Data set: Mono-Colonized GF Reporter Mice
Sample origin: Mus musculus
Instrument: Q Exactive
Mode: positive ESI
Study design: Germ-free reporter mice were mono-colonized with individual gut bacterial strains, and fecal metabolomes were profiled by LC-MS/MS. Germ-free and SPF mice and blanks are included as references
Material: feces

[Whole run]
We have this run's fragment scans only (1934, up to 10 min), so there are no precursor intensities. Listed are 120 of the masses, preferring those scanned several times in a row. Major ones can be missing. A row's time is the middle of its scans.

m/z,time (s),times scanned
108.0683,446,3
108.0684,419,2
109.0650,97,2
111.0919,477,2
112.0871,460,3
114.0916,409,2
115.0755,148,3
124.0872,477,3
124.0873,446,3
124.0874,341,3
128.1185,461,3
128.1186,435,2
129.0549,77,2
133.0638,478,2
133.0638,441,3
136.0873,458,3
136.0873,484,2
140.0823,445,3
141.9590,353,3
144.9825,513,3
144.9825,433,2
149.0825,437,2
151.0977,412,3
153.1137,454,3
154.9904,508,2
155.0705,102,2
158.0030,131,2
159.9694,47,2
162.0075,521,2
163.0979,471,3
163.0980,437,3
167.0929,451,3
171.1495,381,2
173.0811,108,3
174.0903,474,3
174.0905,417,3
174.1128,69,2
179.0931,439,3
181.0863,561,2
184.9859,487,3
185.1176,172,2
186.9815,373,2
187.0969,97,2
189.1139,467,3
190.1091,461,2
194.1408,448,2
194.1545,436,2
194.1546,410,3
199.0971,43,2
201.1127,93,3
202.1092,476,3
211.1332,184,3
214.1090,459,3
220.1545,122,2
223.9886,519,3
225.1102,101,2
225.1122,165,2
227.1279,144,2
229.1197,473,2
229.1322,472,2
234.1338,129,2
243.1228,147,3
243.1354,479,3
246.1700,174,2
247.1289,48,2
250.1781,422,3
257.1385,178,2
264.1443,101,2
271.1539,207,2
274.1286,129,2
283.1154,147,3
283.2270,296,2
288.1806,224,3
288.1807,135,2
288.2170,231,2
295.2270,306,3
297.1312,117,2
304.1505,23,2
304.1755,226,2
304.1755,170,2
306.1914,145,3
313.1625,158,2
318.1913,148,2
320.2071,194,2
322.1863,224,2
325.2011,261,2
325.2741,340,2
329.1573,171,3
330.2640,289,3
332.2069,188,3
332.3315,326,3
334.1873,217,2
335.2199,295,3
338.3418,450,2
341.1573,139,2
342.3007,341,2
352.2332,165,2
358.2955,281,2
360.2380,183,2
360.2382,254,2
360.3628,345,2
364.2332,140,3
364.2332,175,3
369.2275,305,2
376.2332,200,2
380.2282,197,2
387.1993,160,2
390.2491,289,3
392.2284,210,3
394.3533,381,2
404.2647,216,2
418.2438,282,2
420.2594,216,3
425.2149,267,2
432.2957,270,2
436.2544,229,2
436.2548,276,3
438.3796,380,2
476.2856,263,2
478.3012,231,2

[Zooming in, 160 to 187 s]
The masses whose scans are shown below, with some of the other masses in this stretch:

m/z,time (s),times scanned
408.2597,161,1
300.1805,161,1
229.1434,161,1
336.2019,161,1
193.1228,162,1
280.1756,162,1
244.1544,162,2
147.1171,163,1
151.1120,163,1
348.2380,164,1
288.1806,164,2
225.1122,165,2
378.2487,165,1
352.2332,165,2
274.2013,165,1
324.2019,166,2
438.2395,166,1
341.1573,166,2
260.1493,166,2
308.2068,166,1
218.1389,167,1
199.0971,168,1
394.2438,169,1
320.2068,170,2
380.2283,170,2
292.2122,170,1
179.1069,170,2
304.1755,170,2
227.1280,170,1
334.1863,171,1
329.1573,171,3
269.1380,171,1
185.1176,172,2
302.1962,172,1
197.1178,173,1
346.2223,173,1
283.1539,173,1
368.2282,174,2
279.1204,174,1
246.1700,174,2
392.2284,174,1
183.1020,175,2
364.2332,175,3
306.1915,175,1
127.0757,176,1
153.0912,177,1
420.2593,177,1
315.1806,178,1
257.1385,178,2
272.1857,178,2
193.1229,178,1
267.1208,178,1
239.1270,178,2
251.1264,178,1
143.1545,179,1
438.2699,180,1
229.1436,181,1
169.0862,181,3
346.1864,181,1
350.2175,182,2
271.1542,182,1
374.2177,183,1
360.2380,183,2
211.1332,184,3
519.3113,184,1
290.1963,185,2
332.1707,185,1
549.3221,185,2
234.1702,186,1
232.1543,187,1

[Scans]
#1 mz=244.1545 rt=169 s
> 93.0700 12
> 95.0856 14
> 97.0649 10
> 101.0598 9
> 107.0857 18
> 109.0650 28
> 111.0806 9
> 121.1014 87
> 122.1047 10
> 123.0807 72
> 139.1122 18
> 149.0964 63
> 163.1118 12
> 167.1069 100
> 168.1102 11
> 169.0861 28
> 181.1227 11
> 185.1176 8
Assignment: The ion is C12H22NO4+.

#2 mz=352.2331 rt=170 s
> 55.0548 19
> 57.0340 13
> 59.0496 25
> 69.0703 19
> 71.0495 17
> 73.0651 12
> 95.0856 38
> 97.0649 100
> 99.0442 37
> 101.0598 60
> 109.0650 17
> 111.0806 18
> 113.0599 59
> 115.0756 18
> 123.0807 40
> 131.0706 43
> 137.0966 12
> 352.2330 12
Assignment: Ion C16H34NO7+, likely [M+NH4]+ of C16H30O7; structure open. Class: Organooxygen compounds.

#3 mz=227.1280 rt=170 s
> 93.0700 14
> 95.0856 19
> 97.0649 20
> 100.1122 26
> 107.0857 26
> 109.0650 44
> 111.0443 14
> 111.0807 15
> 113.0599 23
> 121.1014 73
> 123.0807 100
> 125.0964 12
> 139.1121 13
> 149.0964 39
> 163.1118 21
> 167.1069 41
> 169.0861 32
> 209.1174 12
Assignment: The ion is C12H19O4+.

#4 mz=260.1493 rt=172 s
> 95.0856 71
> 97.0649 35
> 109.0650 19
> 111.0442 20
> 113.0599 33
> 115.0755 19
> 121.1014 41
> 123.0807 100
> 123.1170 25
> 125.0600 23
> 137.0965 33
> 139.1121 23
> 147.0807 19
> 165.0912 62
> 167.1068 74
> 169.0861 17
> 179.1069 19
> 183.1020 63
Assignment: Ion C12H22NO5+, likely [M+NH4]+ of C12H18O5; structure open.

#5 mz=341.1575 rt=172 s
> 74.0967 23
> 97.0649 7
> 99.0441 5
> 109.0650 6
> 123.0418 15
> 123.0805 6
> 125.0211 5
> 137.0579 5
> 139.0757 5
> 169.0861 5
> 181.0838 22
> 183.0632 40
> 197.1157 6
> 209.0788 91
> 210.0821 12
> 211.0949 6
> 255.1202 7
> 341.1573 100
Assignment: Ion C15H26NaO7+, likely [M+Na]+ of C15H26O7; structure open.

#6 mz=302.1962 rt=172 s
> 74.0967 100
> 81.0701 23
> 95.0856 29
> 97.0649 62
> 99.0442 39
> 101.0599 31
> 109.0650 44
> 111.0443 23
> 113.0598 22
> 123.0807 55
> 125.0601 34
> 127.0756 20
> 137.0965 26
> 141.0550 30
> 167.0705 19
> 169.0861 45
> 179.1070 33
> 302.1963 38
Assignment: The ion is C15H28NO5+. This scan alone may not settle the call.

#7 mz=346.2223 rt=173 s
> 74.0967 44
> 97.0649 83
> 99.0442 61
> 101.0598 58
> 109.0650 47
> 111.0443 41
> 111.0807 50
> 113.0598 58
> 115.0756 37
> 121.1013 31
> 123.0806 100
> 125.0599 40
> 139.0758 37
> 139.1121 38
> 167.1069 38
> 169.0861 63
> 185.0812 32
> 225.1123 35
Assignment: Ion formula probably C17H32NO6+. This scan alone may not settle the call.

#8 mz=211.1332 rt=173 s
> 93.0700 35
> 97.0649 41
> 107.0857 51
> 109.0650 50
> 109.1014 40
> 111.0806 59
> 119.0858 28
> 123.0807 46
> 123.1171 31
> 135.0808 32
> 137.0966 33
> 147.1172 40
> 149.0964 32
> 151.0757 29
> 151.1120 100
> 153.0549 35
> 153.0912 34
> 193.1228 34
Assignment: The ion is C12H19O3+.

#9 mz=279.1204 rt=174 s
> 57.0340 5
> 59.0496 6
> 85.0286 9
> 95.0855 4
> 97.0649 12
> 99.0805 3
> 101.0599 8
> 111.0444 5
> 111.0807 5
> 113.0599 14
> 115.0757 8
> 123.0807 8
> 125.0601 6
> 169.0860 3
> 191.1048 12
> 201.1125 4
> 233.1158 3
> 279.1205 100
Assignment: Neutral losses: CH2O2 to 233.1158. Ion formula probably C13H20NaO5+.

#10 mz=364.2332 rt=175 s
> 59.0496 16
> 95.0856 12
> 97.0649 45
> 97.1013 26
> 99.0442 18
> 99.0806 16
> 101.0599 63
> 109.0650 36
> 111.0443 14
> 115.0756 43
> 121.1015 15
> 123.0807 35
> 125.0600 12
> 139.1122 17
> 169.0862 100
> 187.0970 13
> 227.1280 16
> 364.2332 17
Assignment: Ion C17H34NO7+, likely [M+NH4]+ of C17H30O7; structure open.

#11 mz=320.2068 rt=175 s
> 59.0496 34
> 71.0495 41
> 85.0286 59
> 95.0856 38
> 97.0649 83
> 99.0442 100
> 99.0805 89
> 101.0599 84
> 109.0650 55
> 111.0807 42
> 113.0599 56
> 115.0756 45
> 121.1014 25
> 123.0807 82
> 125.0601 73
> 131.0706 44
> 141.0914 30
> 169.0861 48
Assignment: The ion is C15H30NO6+.

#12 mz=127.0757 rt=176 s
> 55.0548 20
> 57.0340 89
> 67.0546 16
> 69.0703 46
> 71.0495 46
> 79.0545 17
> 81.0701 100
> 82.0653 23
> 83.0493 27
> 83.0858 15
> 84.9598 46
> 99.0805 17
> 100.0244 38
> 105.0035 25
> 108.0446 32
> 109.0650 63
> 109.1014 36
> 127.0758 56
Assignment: Neutral losses: H2O to 109.0650, CO to 99.0805, CH2O2 to 81.0701, C2H4O2 to 67.0546. Ion C7H11O2+, likely [M+H]+ of C7H10O2; structure open.

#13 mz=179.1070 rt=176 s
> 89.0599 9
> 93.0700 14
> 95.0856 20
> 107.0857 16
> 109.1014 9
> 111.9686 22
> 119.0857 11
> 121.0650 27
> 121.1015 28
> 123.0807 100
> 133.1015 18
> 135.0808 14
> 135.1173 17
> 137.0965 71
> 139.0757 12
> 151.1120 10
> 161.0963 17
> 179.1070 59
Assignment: The ion is C11H15O2+.

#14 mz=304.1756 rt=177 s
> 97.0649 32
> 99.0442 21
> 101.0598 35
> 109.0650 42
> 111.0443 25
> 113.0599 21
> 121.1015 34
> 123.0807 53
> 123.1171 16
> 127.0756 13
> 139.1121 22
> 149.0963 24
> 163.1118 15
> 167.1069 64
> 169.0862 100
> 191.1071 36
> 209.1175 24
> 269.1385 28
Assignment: Ion C14H26NO6+, likely [M+NH4]+ of C14H22O6; structure open.

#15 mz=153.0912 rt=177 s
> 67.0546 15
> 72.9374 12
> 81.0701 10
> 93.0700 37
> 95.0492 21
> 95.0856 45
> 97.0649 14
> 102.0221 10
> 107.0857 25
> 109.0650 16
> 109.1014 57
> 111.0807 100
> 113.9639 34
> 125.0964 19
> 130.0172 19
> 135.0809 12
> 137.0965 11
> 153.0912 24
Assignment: The ion is C9H13O2+.

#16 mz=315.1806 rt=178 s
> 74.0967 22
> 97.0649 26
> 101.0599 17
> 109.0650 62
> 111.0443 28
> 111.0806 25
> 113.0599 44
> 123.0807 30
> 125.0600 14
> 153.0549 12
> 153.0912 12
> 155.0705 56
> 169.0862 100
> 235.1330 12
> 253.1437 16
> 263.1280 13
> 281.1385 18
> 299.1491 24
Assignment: Ion formula probably C16H27O6+.

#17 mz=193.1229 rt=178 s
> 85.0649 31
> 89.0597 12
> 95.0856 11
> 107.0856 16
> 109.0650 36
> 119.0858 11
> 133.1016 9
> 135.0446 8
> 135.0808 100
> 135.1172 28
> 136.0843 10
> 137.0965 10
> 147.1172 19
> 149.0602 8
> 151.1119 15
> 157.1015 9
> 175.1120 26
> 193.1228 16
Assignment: The ion is C12H17O2+.

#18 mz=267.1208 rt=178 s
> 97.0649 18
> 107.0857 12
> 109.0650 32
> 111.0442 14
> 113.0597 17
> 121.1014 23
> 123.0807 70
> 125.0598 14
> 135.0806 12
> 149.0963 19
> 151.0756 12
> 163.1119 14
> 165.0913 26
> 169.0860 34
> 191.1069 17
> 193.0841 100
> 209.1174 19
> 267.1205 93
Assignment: Ion C12H20NaO5+, likely [M+Na]+ of C12H20O5; structure open.

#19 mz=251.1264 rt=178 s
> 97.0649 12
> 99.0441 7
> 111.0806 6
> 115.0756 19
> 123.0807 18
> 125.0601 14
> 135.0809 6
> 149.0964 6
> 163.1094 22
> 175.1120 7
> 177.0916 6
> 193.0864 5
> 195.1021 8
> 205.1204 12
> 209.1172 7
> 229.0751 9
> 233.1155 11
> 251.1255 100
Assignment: Neutral losses: H2O to 233.1155, CH2O2 to 205.1204. Small ions: 135.0809 C9H11O+, 125.0601 C7H9O2+, 115.0756 C6H11O2+, 111.0806 C7H11O+, 97.0649 C6H9O+. Ranked ion formulas (unconfirmed): C12H20NaO4+ 0.08.

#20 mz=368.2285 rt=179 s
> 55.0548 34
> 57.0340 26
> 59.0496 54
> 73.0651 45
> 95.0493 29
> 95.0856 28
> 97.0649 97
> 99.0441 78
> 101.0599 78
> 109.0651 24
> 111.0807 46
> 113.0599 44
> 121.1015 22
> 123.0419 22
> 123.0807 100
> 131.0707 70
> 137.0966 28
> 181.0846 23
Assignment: Ion C16H34NO8+, likely [M+NH4]+ of C16H30O8; structure open.

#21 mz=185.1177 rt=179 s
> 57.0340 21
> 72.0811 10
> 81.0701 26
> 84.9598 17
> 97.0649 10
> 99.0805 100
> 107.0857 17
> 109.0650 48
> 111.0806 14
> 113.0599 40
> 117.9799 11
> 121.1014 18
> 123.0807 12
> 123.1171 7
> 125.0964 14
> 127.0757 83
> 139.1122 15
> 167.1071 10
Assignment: Ion C10H17O3+, likely [M+H]+ of C10H16O3; structure open.

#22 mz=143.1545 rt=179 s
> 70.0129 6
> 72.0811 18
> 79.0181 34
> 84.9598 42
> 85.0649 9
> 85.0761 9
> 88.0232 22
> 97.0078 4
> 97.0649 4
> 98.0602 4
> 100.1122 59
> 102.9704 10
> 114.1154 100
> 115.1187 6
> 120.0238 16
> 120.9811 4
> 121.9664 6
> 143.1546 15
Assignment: Ion C8H19N2+, likely [M+H]+ of C8H18N2; structure open.

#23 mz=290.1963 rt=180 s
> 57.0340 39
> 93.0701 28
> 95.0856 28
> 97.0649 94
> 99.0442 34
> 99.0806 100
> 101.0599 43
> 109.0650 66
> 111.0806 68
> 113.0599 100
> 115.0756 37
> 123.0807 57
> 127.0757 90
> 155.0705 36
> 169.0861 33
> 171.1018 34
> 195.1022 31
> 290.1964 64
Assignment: Ion C14H28NO5+, likely [M+NH4]+ of C14H24O5; structure open. This scan alone may not settle the call.

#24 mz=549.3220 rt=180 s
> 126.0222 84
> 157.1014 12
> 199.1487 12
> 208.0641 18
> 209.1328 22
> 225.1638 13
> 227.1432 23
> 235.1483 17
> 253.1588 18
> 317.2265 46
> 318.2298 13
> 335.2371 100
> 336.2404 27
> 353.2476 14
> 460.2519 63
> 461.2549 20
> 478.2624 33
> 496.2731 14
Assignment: Ion formula probably C26H49N2O8S+. This ion alone may not settle the call.

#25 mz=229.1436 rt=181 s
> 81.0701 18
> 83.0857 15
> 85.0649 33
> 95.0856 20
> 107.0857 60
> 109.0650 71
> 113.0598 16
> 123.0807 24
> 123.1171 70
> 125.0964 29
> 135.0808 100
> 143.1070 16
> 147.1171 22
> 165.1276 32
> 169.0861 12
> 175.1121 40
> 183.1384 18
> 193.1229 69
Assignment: The ion is C12H21O4+.

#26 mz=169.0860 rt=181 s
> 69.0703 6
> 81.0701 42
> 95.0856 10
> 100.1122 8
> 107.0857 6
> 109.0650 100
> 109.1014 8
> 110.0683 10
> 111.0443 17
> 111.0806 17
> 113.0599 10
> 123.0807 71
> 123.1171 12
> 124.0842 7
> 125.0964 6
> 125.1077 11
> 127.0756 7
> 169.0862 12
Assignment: The ion is C9H13O3+.

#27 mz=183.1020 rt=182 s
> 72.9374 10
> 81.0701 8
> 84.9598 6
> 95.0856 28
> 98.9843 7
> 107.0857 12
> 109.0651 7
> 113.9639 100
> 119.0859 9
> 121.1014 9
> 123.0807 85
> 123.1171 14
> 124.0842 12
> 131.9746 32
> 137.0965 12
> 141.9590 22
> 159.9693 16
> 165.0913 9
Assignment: Neutral losses: CH2O2 to 137.0965. Ion C10H15O3+, likely [M+H]+ of C10H14O3; structure open. Much of the strong signal is not assigned to this ion.

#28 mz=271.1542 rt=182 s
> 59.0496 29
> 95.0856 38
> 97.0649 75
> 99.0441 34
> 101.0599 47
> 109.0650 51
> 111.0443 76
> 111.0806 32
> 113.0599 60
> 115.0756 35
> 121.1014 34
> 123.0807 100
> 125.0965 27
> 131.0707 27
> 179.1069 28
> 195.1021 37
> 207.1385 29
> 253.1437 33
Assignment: The ion is C14H23O5+.

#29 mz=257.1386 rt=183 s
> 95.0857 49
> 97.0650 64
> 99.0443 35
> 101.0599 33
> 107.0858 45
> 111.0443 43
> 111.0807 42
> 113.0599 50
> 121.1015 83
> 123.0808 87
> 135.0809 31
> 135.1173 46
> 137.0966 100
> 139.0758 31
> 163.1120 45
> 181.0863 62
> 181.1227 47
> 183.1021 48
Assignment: The ion is C13H21O5+.

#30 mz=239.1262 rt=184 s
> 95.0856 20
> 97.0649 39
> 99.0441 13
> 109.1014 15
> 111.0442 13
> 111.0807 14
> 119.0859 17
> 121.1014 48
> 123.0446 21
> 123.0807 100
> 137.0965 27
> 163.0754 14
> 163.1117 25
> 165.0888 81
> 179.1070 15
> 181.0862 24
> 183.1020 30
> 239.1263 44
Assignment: Ion C11H20NaO4+, likely [M+Na]+ of C11H20O4; structure open. This scan alone may not settle the call.

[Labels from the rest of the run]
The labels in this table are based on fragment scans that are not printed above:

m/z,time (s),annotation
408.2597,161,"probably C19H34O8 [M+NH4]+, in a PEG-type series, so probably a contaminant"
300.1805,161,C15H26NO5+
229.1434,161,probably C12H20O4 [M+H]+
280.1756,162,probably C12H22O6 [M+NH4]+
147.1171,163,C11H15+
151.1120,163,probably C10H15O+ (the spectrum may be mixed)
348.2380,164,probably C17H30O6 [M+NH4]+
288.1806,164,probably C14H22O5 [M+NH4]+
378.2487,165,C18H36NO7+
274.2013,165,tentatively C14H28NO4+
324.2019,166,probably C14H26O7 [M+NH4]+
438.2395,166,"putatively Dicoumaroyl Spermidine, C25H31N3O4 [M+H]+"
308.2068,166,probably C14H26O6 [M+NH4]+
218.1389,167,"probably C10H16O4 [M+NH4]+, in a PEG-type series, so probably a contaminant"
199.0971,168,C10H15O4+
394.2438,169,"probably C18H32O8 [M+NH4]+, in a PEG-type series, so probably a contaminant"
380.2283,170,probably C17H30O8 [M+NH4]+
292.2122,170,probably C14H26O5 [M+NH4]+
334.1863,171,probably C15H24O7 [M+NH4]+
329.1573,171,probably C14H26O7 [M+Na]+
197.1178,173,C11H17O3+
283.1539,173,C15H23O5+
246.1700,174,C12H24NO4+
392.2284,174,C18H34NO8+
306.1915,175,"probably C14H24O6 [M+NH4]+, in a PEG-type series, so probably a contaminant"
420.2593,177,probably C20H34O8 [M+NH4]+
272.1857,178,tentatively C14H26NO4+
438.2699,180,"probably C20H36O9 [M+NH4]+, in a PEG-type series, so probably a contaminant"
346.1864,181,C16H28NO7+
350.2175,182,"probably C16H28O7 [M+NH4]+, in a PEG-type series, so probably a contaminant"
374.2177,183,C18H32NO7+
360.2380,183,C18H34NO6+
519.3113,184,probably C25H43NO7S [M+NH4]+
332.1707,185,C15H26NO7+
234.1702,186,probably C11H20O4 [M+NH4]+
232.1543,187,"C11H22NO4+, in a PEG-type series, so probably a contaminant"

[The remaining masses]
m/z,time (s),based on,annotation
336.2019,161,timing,probably [M+NH4]+ of the molecule that gives 341.1573 (C15H26O7)
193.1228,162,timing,probably [M+H-2H2O]+ of the molecule that gives 229.1434 (C12H20O4)
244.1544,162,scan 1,C12H22NO4+
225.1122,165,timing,probably [M+H-H2O]+ of the molecule that gives 260.1493 (C12H18O5)
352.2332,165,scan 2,probably C16H30O7 [M+NH4]+
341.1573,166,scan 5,probably C15H26O7 [M+Na]+
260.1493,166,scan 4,probably C12H18O5 [M+NH4]+
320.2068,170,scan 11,"C15H30NO6+, in a PEG-type series, so probably a contaminant"
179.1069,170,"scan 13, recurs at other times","C11H15O2+ (perhaps background, or a peak's tail)"
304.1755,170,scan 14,probably C14H22O6 [M+NH4]+
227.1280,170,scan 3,"C12H19O4+, in a PEG-type series, so probably a contaminant"
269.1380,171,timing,probably [M+H-H2O]+ of the molecule that gives 304.1755 (C14H22O6)
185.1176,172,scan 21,probably C10H16O3 [M+H]+
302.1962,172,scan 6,probably C15H28NO5+
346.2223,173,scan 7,tentatively C17H32NO6+
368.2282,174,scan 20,probably C16H30O8 [M+NH4]+
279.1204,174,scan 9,tentatively C13H20NaO5+
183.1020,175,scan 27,"probably C10H14O3 [M+H]+ (the spectrum may be mixed), in a PEG-type series, so probably a contaminant"
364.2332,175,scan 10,"probably C17H30O7 [M+NH4]+, in a PEG-type series, so probably a contaminant"
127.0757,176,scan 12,probably C7H10O2 [M+H]+
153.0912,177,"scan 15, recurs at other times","C9H13O2+ (perhaps background, or a peak's tail)"
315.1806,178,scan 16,"tentatively C16H27O6+, in a PEG-type series, so probably a contaminant"
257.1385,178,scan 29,C13H21O5+
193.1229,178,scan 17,C12H17O2+
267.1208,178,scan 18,probably C12H20O5 [M+Na]+
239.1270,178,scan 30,probably C11H20O4 [M+Na]+
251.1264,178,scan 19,unlabelled
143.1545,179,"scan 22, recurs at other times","probably C8H18N2 [M+H]+ (perhaps background, or a peak's tail)"
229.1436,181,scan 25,C12H21O4+
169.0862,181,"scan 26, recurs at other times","C9H13O3+ (perhaps background, or a peak's tail)"
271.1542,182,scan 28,"C14H23O5+, in a PEG-type series, so probably a contaminant"
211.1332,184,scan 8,C12H19O3+
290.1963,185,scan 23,probably C14H24O5 [M+NH4]+
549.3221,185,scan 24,tentatively C26H49N2O8S+

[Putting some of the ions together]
- At 161 s, 2 masses probably come from one molecule, C12H20O4: 229.1434 [M+H]+ and 193.1228 [M+H-2H2O]+.
- At 166 s, 2 masses probably come from one molecule, C15H26O7: 341.1573 [M+Na]+ and 336.2019 [M+NH4]+.
- At 166 s, 2 masses probably come from one molecule, C12H18O5: 260.1493 [M+NH4]+ and 225.1122 [M+H-H2O]+.
- At 170 s, 2 masses probably come from one molecule, C14H22O6: 304.1755 [M+NH4]+ and 269.1380 [M+H-H2O]+.